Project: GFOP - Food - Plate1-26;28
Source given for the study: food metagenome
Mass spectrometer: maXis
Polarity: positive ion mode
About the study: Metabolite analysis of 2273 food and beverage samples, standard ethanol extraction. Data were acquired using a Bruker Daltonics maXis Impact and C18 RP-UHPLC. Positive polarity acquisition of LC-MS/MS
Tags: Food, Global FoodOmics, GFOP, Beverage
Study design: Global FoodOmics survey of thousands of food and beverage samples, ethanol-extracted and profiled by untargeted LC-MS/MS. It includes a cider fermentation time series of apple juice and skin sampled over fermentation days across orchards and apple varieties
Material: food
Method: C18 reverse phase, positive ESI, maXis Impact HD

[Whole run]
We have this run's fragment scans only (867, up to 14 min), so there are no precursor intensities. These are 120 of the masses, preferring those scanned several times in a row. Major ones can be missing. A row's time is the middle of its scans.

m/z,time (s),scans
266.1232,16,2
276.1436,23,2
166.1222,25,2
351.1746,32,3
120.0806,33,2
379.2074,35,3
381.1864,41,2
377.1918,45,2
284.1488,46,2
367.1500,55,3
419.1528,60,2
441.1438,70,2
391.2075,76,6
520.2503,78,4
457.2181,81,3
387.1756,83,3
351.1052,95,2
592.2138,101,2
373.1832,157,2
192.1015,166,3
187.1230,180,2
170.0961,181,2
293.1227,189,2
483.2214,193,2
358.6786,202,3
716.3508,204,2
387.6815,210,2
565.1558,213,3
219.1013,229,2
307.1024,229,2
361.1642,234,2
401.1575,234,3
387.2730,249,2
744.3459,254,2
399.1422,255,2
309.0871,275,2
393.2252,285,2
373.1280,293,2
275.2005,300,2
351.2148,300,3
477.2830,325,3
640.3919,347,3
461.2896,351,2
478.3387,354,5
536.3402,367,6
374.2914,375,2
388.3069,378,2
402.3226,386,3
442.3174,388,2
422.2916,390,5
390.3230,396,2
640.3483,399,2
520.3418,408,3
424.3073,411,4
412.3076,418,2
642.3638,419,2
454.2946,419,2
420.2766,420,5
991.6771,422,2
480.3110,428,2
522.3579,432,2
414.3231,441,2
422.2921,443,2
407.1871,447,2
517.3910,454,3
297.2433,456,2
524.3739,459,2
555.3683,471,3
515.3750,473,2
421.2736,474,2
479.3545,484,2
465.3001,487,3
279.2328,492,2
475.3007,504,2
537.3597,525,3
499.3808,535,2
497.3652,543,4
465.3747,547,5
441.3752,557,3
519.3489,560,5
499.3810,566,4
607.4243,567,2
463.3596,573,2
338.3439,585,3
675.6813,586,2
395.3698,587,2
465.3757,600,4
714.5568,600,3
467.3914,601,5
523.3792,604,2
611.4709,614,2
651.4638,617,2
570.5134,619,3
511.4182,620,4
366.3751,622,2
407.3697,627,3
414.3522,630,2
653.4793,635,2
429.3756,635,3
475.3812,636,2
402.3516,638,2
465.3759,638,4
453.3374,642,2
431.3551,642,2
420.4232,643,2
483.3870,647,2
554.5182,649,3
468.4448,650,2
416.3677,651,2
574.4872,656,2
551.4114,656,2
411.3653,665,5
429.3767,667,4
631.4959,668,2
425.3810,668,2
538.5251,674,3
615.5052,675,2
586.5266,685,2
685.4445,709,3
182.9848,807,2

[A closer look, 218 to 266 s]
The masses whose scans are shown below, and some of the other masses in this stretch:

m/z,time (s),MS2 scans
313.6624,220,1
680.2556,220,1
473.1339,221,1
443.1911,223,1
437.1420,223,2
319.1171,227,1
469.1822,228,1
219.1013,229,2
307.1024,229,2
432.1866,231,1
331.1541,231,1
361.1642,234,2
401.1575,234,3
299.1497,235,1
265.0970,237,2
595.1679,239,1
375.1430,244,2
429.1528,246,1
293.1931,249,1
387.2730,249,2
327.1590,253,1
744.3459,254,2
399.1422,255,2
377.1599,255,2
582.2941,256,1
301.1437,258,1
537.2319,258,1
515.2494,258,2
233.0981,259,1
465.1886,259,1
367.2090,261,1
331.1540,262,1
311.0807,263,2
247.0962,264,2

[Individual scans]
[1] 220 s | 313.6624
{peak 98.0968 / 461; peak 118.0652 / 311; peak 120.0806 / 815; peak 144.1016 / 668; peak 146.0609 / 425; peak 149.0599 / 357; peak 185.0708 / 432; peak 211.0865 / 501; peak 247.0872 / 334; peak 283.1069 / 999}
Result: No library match. No confident formula. By mass alone: 98.0968 C6H12N+.

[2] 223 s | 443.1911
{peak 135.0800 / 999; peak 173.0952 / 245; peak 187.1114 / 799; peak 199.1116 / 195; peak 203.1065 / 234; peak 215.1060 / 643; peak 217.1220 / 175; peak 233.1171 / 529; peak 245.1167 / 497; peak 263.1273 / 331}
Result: Likely formula C21H30O10 ([M+H]+, ion C21H31O10+). (p = 0.99).
Ranked candidates for C21H30O10 [M+H]+:
- CC(C=CC1(O)C(C)=CC(=O)CC1(C)COC1OC(CO)C(O)C(O)C1O)=CC(=O)O 8%
- CC(C=CC1(O)C(COC2OC(CO)C(O)C(O)C2O)=CC(=O)CC1(C)C)=CC(=O)O 5%
- none of these 87%
Peaks:
- m/z 263.1273 C15H19O4+ loss of C6H12O6
- m/z 245.1167 C15H17O3+ loss of C6H14O7
- m/z 233.1171 C14H17O3+
- m/z 217.1220 C14H17O2+
- m/z 215.1060 C14H15O2+
- m/z 203.1065 C13H15O2+
- m/z 199.1116 C14H15O+
- m/z 187.1114 C13H15O+
- m/z 173.0952 C12H13O+
- m/z 135.0800 C9H11O+

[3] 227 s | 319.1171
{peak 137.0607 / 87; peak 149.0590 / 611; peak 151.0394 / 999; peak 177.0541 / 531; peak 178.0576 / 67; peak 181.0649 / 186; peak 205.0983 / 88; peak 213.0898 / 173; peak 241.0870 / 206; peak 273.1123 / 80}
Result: Likely formula C17H18O6 ([M+H]+, ion C17H19O6+). (p = 0.96).
Ranked candidates for C17H18O6 [M+H]+:
- COc1cc(C(=O)C(CO)c2ccc(O)c(OC)c2)ccc1O 41%
- Erone, COc1cc(C(=O)C(CO)Oc2ccccc2OC)ccc1O 18%
- COc1ccc(C(=O)C(O)Cc2ccc(O)c(OC)c2)c(O)c1 7%
- COc1ccc(O)c(C(=O)C(CO)c2ccc(OC)c(O)c2)c1 4%
- none of these 30%
Peaks:
- m/z 273.1123 C16H17O4+ loss of CH2O2
- m/z 241.0870 C15H13O3+ loss of C2H6O3
- m/z 213.0898 C14H13O2+ loss of C3H6O4
- m/z 181.0649 C13H9O+ loss of C4H10O5
- m/z 177.0541 C10H9O3+ loss of C7H10O3
- m/z 151.0394 C8H7O3+ loss of C9H12O3
- m/z 149.0590 C9H9O2+ loss of C8H10O4
- m/z 137.0607 C8H9O2+ loss of C9H10O4

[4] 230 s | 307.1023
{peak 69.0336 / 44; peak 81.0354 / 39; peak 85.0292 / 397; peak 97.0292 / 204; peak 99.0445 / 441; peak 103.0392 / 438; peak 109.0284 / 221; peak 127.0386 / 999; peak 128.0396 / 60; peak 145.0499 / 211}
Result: The ion is C12H19O9+. (p = 1.00).
Peaks:
- m/z 145.0499 C6H9O4+ loss of C6H10O5
- m/z 127.0386 C6H7O3+ loss of C6H12O6
- m/z 109.0284 C6H5O2+ loss of C6H14O7
- m/z 103.0392 C4H7O3+
- m/z 99.0445 C5H7O2+
- m/z 97.0292 C5H5O2+
- m/z 85.0292 C4H5O2+
- m/z 69.0336 C4H5O+

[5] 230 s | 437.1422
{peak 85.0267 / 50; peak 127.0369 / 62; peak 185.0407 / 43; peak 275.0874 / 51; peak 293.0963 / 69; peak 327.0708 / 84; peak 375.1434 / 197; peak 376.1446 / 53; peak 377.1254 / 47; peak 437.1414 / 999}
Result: Tentatively CC(O)(CC(=O)O)CC(=O)OCC1OC(OCc2ccccc2)C(O)C(O)C1O or a related isomer (C19H26O10, [M+Na]+). (p = 0.64).
Peaks:
- m/z 437.1414 C19H26NaO10+ (precursor)
- m/z 377.1254 C19H21O8+
- m/z 375.1434 C18H24NaO7+ loss of CH2O3
- m/z 275.0874 C13H16NaO5+ loss of C6H10O5
- m/z 127.0369 C4H8NaO3+

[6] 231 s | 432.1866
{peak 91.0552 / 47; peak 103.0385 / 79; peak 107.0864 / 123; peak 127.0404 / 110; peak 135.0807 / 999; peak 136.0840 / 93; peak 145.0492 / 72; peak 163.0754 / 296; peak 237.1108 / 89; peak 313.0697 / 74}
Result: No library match. No confident formula. By mass alone: 107.0864 C8H11+, 103.0385 C4H7O3+.

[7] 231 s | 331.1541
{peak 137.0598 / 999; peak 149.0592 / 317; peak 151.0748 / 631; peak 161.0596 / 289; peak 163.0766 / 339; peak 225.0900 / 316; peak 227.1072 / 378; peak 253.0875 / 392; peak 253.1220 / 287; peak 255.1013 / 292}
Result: The ion is C19H23O5+. (p = 1.00).
Peaks:
- m/z 255.1013 C16H15O3+ loss of C3H8O2
- m/z 253.1220 C17H17O2+ loss of C2H6O3
- m/z 253.0875 C16H13O3+
- m/z 227.1072 C15H15O2+ loss of C4H8O3
- m/z 225.0900 C15H13O2+ loss of C4H10O3
- m/z 163.0766 C10H11O2+ loss of C9H12O3
- m/z 161.0596 C10H9O2+ loss of C9H14O3
- m/z 151.0748 C9H11O2+ loss of C10H12O3
- m/z 149.0592 C9H9O2+ loss of C10H14O3
- m/z 137.0598 C8H9O2+ loss of C11H14O3

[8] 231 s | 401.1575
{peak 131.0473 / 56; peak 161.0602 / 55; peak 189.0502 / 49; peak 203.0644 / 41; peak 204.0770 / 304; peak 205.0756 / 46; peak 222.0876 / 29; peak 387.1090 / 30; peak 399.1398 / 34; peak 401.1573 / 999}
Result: Likely formula C20H26O7 ([M+Na]+, ion C20H26NaO7+). A better scan would help confirm this. (p = 0.89).
Ranked candidates for C20H26O7 [M+Na]+:
- 4,7,9,9'-Tetrahydroxy-3,3'-dimethoxy-8-O-4'-neolignan, COc1cc(C(O)C(CO)Oc2ccc(CCCO)cc2OC)ccc1O 39%
- none of these 61%
Peaks:
- m/z 401.1573 C20H26NaO7+ (precursor)
- m/z 189.0502 C9H10NaO3+
- m/z 161.0602 C10H9O2+
- m/z 131.0473 C7H8NaO+

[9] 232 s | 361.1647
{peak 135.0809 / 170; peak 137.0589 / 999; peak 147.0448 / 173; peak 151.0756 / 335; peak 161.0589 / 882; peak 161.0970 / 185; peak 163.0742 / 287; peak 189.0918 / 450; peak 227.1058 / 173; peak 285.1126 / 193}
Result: Likely formula C20H24O6 ([M+H]+, ion C20H25O6+). (p = 0.88).
Ranked candidates:
- Dihydrodehydrodiconiferyl alcohol, COc1cc(C2Oc3c(OC)cc(CCCO)cc3C2CO)ccc1O as [M+H]+ 22%
- COc1cc(C2Oc3c(OC)cc(C(O)C(C)O)cc3C2C)ccc1O as [M+H]+ 5%
- 4,7,9,9'-Tetrahydroxy-3,3'-dimethoxy-8-O-4'-neolignan, COc1cc(C(O)C(CO)Oc2ccc(CCCO)cc2OC)ccc1O as [M+H-H2O]+ 3%
- none of these 70%
Peaks:
- m/z 285.1126 C17H17O4+ loss of C3H8O2
- m/z 227.1058 C15H15O2+ loss of C5H10O4
- m/z 189.0918 C12H13O2+ loss of C8H12O4
- m/z 163.0742 C10H11O2+ loss of C10H14O4
- m/z 161.0970 C11H13O+
- m/z 161.0589 C10H9O2+
- m/z 151.0756 C9H11O2+
- m/z 147.0448 C9H7O2+
- m/z 137.0589 C8H9O2+
- m/z 135.0809 C9H11O+

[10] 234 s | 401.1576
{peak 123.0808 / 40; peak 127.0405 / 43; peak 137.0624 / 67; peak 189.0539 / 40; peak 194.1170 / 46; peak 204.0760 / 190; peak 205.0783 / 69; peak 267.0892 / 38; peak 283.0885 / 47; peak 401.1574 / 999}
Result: Likely formula C20H26O7 ([M+Na]+, ion C20H26NaO7+). A better scan would help confirm this. (p = 0.89).
Ranked candidates for C20H26O7 [M+Na]+:
- 4,7,9,9'-Tetrahydroxy-3,3'-dimethoxy-8-O-4'-neolignan, COc1cc(C(O)C(CO)Oc2ccc(CCCO)cc2OC)ccc1O 39%
- none of these 61%
Peaks:
- m/z 401.1574 C20H26NaO7+ (precursor)
- m/z 267.0892 C13H15O6+ loss of C7H11NaO
- m/z 127.0405 C6H7O3+
- m/z 123.0808 C8H11O+

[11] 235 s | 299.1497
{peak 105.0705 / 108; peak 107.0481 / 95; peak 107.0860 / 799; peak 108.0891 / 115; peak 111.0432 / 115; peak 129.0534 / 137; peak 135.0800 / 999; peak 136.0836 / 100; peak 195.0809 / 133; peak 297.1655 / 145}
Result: Likely formula C15H22O6 ([M+H]+, ion C15H23O6+). (p = 0.91).
Ranked candidates for C15H22O6 [M+H]+:
- Cc1ccc(C2OCC(O)C(C(O)C(O)CO)O2)cc1C 16%
- Cc1ccc(C2OC(CO)C(O)C(C(O)CO)O2)cc1C 8%
- Cc1ccc(C2OCC(O)C(C(O)C(O)CO)O2)c(C)c1 6%
- none of these 70%
Peaks:
- m/z 195.0809 C14H11O+
- m/z 135.0800 C9H11O+ loss of C6H12O5
- m/z 129.0534 C6H9O3+ loss of C9H14O3
- m/z 111.0432 C6H7O2+ loss of C9H16O4
- m/z 107.0860 C8H11+ loss of C7H12O6
- m/z 107.0481 C7H7O+ loss of C8H16O5
- m/z 105.0705 C8H9+ loss of C7H14O6

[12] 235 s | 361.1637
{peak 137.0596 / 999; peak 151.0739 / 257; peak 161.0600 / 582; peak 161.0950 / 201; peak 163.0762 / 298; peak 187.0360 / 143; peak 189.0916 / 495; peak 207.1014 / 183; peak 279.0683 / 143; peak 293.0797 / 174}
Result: Likely formula C20H24O6 ([M+H]+, ion C20H25O6+). (p = 0.85).
Ranked candidates:
- Dihydrodehydrodiconiferyl alcohol, COc1cc(C2Oc3c(OC)cc(CCCO)cc3C2CO)ccc1O as [M+H]+ 21%
- COc1cc(C2Oc3c(OC)cc(C(O)C(C)O)cc3C2C)ccc1O as [M+H]+ 5%
- 4,7,9,9'-Tetrahydroxy-3,3'-dimethoxy-8-O-4'-neolignan, COc1cc(C(O)C(CO)Oc2ccc(CCCO)cc2OC)ccc1O as [M+H-H2O]+ 3%
- none of these 71%
Peaks:
- m/z 207.1014 C12H15O3+ loss of C8H10O3
- m/z 189.0916 C12H13O2+ loss of C8H12O4
- m/z 163.0762 C10H11O2+ loss of C10H14O4
- m/z 161.0950 C11H13O+
- m/z 161.0600 C10H9O2+
- m/z 151.0739 C9H11O2+
- m/z 137.0596 C8H9O2+

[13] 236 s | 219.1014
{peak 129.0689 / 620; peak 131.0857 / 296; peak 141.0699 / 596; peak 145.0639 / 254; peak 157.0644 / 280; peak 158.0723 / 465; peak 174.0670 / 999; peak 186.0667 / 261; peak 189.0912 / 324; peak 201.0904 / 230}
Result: The ion is C13H15O3+. (p = 1.00).
Peaks:
- m/z 201.0904 C13H13O2+ loss of H2O
- m/z 189.0912 C12H13O2+ loss of CH2O
- m/z 157.0644 C11H9O+ loss of C2H6O2
- m/z 145.0639 C10H9O+ loss of C3H6O2
- m/z 141.0699 C11H9+ loss of C2H6O3
- m/z 131.0857 C10H11+ loss of C3H4O3
- m/z 129.0689 C10H9+ loss of C3H6O3

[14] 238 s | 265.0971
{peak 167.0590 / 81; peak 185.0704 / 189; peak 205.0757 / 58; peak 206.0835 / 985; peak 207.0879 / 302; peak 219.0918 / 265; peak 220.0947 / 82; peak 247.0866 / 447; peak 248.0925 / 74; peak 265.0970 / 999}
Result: Likely Perlolyrine, OCc1ccc(-c2nccc3c2[nH]c2ccccc23)o1 (C16H12N2O2, [M+H]+). (p = 0.73).
Ranked candidates for C16H12N2O2 [M+H]+:
- Perlolyrine, OCc1ccc(-c2nccc3c2[nH]c2ccccc23)o1 73%
- none of these 27%
Peaks:
- m/z 247.0866 C16H11N2O+ loss of H2O
- m/z 219.0918 C15H11N2+ loss of CH2O2
- m/z 205.0757 C14H9N2+ loss of C2H4O2
- m/z 185.0704 C11H9N2O+ loss of C5H4O
- m/z 167.0590 C11H7N2+ (piece *c1nccc2c1[nH]c1ccccc12)

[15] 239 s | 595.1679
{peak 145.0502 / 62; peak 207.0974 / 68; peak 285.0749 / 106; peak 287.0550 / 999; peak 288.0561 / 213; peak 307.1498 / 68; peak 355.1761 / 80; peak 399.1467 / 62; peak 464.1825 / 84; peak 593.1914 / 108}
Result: The ion is C27H31O15+. (p = 0.99).
Peaks:
- m/z 307.1498 C24H19+
- m/z 287.0550 C15H11O6+
- m/z 285.0749 C16H13O5+
- m/z 145.0502 C6H9O4+

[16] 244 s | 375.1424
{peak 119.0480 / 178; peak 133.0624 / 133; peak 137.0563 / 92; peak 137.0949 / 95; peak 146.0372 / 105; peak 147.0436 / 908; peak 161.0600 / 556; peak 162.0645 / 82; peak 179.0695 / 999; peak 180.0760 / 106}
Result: Likely formula C20H22O7 ([M+H]+, ion C20H23O7+). (p = 0.75).
Ranked candidates for C20H22O7 [M+H]+:
- Erythro-Guaiacylglycerol-beta-coniferyl aldehyde ether, COc1cc(C(O)C(CO)Oc2ccc(C=CC=O)cc2OC)ccc1O 21%
- COc1cc(C(O)C(O)COc2ccc(C=CC=O)cc2OC)ccc1O 12%
- none of these 67%
Peaks:
- m/z 179.0695 C10H11O3+ loss of C10H12O4
- m/z 161.0600 C10H9O2+
- m/z 147.0436 C9H7O2+
- m/z 137.0949 C9H13O+
- m/z 119.0480 C8H7O+

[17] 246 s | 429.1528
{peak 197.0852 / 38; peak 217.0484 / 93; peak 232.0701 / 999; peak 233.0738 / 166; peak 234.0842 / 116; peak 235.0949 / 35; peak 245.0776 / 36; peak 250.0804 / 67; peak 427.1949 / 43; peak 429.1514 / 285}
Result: [M+Na]+ of C21H26O8; best candidate, uncertain: COc1cc(C(O)C(CO)Oc2c(OC)cc(C=CCO)cc2OC)ccc1O. (p = 0.57).
Ranked candidates for C21H26O8 [M+Na]+:
- COc1cc(C(O)C(CO)Oc2c(OC)cc(C=CCO)cc2OC)ccc1O 57%
- COc1ccc(C(O)C(CO)Oc2c(OC)cc(C=CCO)cc2OC)cc1O 4%
- none of these 39%

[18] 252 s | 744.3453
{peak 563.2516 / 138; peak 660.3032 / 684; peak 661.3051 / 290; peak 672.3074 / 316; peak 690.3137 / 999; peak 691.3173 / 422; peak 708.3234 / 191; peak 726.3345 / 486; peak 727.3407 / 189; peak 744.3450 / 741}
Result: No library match. Formula candidates: C35H54NO16+, score 0.69. If C35H54NO16+: assigned ions: 726.3345 C35H52NO15+, 708.3234 C35H50NO14+, 690.3137 C35H48NO13+, 672.3074 C35H46NO12+, 660.3032 C34H46NO12+. Losses from the precursor: H2O to 726.3345, 2 H2O to 708.3234, 3 H2O to 690.3137.

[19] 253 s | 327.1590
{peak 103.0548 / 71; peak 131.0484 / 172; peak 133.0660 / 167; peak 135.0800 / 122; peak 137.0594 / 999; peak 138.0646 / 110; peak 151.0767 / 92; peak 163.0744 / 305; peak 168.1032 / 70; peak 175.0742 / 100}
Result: The ion is C20H23O4+. (p = 1.00).
Peaks:
- m/z 175.0742 C11H11O2+ loss of C9H12O2
- m/z 163.0744 C10H11O2+ loss of C10H12O2
- m/z 151.0767 C9H11O2+ loss of C11H12O2
- m/z 137.0594 C8H9O2+ loss of C12H14O2
- m/z 135.0800 C9H11O+ loss of C11H12O3
- m/z 133.0660 C9H9O+ loss of C11H14O3
- m/z 131.0484 C9H7O+ loss of C11H16O3
- m/z 103.0548 C8H7+

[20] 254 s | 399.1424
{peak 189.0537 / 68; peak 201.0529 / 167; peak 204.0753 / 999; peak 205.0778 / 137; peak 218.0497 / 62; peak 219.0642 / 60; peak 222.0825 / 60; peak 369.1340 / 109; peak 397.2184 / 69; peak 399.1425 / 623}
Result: Likely formula C20H24O7 ([M+Na]+, ion C20H24NaO7+). (p = 0.96).
Ranked candidates for C20H24O7 [M+Na]+:
- COc1cc(C(=O)C(CO)Oc2ccc(CCCO)cc2OC)ccc1O (in silico) 21%
- none of these 79%
Peaks:
- m/z 399.1425 C20H24NaO7+ (precursor)
- m/z 369.1340 C19H22NaO6+ loss of CH2O

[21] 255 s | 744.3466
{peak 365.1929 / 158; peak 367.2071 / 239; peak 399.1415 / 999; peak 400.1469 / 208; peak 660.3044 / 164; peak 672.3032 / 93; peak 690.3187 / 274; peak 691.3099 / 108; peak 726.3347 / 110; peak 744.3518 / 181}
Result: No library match. Formula candidates: C35H54NO16+, score 0.51. If C35H54NO16+: assigned product ions: 726.3347 C35H52NO15+, 691.3099 C32H51O16+, 690.3187 C35H48NO13+, 672.3032 C35H46NO12+, 660.3044 C34H46NO12+, 367.2071 C27H27O+. Losses from the precursor: H2O to 726.3347, 3 H2O to 690.3187.

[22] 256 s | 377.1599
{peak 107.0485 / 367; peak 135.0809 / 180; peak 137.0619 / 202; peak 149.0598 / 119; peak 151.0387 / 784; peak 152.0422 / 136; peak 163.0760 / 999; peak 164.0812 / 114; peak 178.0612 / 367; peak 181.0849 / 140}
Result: Comes out with scan 20, and together they fit one molecule, C20H24O7, as [M+Na]+ there and [M+H]+ here. That would make the ion C20H25O7+.
Ranked candidates for C20H24O7 [M+H]+:
- COc1cc(C(=O)C(CO)Oc2ccc(CCCO)cc2OC)ccc1O (in silico) 14%
- none of these 86%
Peaks:
- m/z 181.0849 C10H13O3+ loss of C10H12O4
- m/z 163.0760 C10H11O2+
- m/z 151.0387 C8H7O3+
- m/z 149.0598 C9H9O2+
- m/z 135.0809 C9H11O+
- m/z 107.0485 C7H7O+

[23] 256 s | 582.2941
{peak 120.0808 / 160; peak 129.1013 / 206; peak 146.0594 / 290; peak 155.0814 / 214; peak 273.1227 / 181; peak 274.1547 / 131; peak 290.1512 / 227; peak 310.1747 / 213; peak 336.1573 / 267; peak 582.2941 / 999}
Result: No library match. No confident formula.

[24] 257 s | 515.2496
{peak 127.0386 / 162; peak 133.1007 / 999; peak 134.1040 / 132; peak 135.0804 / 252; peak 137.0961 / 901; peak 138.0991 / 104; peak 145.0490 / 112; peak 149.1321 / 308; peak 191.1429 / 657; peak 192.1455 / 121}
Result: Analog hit: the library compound | CC1=C(C=CC(C)OC2OC(CO)C(O)C(O)C2OC2OCC(O)(CO)C2O)C(C)(C)CC(=O)C1 | [M+H]+ | delta +12.0000 | +C. Ion C25H39O11+, neutral C25H38O11.
Peaks:
- m/z 191.1429 C13H19O+
- m/z 149.1321 C11H17+
- m/z 145.0490 C6H9O4+
- m/z 137.0961 C9H13O+
- m/z 135.0804 C9H11O+
- m/z 133.1007 C10H13+

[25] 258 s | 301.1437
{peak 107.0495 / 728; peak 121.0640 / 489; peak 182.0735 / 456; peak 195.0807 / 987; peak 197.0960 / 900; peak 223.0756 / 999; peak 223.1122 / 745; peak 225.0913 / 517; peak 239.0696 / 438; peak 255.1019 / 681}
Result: Likely formula C18H20O4 ([M+H]+, ion C18H21O4+). (p = 0.92).
Peaks:
- m/z 255.1019 C16H15O3+ loss of C2H6O
- m/z 239.0696 C15H11O3+
- m/z 225.0913 C15H13O2+ loss of C3H8O2
- m/z 223.1122 C16H15O+ loss of C2H6O3
- m/z 223.0756 C15H11O2+
- m/z 197.0960 C14H13O+ loss of C4H8O3
- m/z 195.0807 C14H11O+ loss of C4H10O3
- m/z 121.0640 C8H9O+ loss of C10H12O3
- m/z 107.0495 C7H7O+ loss of C11H14O3

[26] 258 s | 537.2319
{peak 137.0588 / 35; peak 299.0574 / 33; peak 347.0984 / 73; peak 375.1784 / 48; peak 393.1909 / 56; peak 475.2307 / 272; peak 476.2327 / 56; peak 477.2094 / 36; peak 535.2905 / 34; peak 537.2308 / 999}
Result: Comes out with scan 24, and together they fit one molecule, C25H38O11, as [M+H]+ there and [M+Na]+ here. The ion is then C25H38NaO11+.
Peaks:
- m/z 537.2308 C25H38NaO11+ (precursor)
- m/z 477.2094 C23H34NaO9+ loss of C2H4O2
- m/z 475.2307 C24H36NaO8+ loss of CH2O3
- m/z 375.1784 C19H28NaO6+ loss of C6H10O5
- m/z 299.0574 C7H16NaO11+

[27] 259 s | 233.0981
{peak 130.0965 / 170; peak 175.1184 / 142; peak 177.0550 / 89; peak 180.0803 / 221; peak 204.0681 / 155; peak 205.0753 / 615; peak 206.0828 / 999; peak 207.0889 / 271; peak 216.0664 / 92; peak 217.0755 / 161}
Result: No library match. No confident formula.

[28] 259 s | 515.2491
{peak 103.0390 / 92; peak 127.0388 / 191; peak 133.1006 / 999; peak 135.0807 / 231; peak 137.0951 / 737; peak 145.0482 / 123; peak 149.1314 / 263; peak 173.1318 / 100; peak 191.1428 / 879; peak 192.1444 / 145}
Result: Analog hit: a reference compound | CC1=C(C=CC(C)OC2OC(CO)C(O)C(O)C2OC2OCC(O)(CO)C2O)C(C)(C)CC(=O)C1 | [M+H]+ | delta +12.0000 | +C. Likely C25H38O11, observed as [M+H]+. The link is tentative.
Peaks:
- m/z 191.1428 C13H19O+
- m/z 173.1318 C13H17+
- m/z 149.1314 C11H17+
- m/z 145.0482 C6H9O4+
- m/z 137.0951 C9H13O+
- m/z 135.0807 C9H11O+
- m/z 133.1006 C10H13+

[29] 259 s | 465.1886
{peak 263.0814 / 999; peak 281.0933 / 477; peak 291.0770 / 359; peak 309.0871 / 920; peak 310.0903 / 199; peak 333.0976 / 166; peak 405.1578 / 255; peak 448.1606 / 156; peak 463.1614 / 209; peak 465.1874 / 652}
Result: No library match. No confident formula. Losses from the precursor: NH3 to 448.1606.

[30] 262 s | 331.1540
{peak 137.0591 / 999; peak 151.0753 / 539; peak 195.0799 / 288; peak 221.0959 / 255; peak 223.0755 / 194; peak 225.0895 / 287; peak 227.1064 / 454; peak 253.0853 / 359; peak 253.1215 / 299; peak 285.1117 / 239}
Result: The ion is C19H23O5+. (p = 1.00).
Peaks:
- m/z 285.1117 C17H17O4+ loss of C2H6O
- m/z 253.1215 C17H17O2+ loss of C2H6O3
- m/z 253.0853 C16H13O3+
- m/z 227.1064 C15H15O2+ loss of C4H8O3
- m/z 225.0895 C15H13O2+ loss of C4H10O3
- m/z 221.0959 C16H13O+
- m/z 195.0799 C14H11O+ loss of C5H12O4
- m/z 151.0753 C9H11O2+ loss of C10H12O3
- m/z 137.0591 C8H9O2+ loss of C11H14O3

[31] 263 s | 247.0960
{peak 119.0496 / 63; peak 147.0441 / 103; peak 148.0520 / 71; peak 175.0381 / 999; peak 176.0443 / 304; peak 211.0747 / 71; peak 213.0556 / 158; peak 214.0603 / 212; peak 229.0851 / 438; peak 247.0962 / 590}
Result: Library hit: Marmesin; C14H14O4; [M+H]+; CC(C)(O)C1Cc2cc3ccc(=O)oc3cc2O1.
Peaks:
- m/z 247.0962 C14H15O4+ (precursor)
- m/z 229.0851 C14H13O3+ loss of H2O
- m/z 213.0556 C13H9O3+
- m/z 211.0747 C14H11O2+ loss of 2 H2O
- m/z 175.0381 C10H7O3+ loss of C4H8O
- m/z 147.0441 C9H7O2+ loss of C5H8O2
- m/z 119.0496 C8H7O+ loss of C6H8O3

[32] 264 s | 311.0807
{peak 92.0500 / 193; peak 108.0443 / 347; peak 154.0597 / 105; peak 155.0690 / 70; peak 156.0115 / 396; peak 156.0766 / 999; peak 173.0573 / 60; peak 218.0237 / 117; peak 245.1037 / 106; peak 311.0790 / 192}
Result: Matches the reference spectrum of Sulfadimethoxine. Formula C12H14N4O4S, ion [M+H]+, structure n1c(NS(=O)(=O)c2ccc(N)cc2)cc(OC)nc1OC. Could also be Sulfadoxine (COc1ncnc(NS(=O)(=O)c2ccc(N)cc2)c1OC).
Peaks:
- m/z 311.0790 C12H15N4O4S+ (precursor)
- m/z 245.1037 C12H13N4O2+ loss of H2O2S
- m/z 218.0237 C6H8N3O4S+ loss of C6H7N
- m/z 173.0573 C6H9N2O4+ loss of C6H6N2S
- m/z 156.0766 C6H10N3O2+ loss of C6H5NO2S
- m/z 156.0115 C6H6NO2S+ loss of C6H9N3O2
- m/z 154.0597 C6H8N3O2+ loss of C6H7NO2S
- m/z 108.0443 C6H6NO+
- m/z 92.0500 C6H6N+

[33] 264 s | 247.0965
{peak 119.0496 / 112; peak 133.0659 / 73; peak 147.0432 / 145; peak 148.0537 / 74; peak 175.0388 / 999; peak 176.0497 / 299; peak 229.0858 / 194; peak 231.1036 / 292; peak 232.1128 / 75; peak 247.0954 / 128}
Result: Level 3: C14H14O4 | [M+H]+ | Marmesin or isomer | c1cc2cc3c(cc2oc1=O)OC(C(C)(C)O)C3.
Peaks:
- m/z 247.0954 C14H15O4+ (precursor)
- m/z 229.0858 C14H13O3+ loss of H2O
- m/z 175.0388 C10H7O3+ loss of C4H8O
- m/z 147.0432 C9H7O2+ loss of C5H8O2
- m/z 133.0659 C9H9O+ loss of C5H6O3
- m/z 119.0496 C8H7O+ loss of C6H8O3

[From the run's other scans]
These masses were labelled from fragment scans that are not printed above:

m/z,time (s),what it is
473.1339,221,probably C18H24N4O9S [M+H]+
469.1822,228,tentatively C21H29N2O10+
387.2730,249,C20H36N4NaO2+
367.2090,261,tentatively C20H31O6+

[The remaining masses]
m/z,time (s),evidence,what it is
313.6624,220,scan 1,unlabelled
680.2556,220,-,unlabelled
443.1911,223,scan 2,probably C21H30O10 [M+H]+
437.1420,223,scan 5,"tentatively CC(O)(CC(=O)O)CC(=O)OCC1OC(OCc2ccccc2)C(O)C(O)C1O or an isomer, C19H26O10 [M+Na]+"
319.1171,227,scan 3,probably C17H18O6 [M+H]+
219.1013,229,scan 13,C13H15O3+
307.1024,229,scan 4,C12H19O9+
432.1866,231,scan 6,unlabelled
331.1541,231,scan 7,C19H23O5+
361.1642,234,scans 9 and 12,probably C20H24O6 [M+H]+
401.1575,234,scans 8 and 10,probably C20H26O7 [M+Na]+
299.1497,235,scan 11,probably C15H22O6 [M+H]+
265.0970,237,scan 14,"likely Perlolyrine, C16H12N2O2 [M+H]+"
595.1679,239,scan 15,C27H31O15+
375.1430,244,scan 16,probably C20H22O7 [M+H]+
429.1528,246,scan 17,"tentatively COc1cc(C(O)C(CO)Oc2c(OC)cc(C=CCO)cc2OC)ccc1O, C21H26O8 [M+Na]+"
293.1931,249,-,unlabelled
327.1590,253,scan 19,C20H23O4+
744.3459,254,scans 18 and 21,unlabelled
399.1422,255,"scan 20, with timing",probably [M+Na]+ of the molecule that gives 377.1599 (C20H24O7)
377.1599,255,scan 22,probably C20H24O7 [M+H]+
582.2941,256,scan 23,unlabelled
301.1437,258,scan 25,probably C18H20O4 [M+H]+
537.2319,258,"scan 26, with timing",probably [M+Na]+ of the molecule that gives 515.2494 (C25H38O11)
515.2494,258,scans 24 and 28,probably C25H38O11 [M+H]+
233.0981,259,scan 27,unlabelled
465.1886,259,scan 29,unlabelled
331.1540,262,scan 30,C19H23O5+
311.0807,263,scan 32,"putatively Sulfadimethoxine or an isomer, C12H14N4O4S [M+H]+, often an added standard"
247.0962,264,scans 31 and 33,"putatively Marmesin, C14H14O4 [M+H]+"

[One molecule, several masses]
- At 255 s, 2 masses probably come from one molecule, C20H24O7: 377.1599 [M+H]+ and 399.1422 [M+Na]+.
- At 258 s, 2 masses probably come from one molecule, C25H38O11: 515.2494 [M+H]+ and 537.2319 [M+Na]+.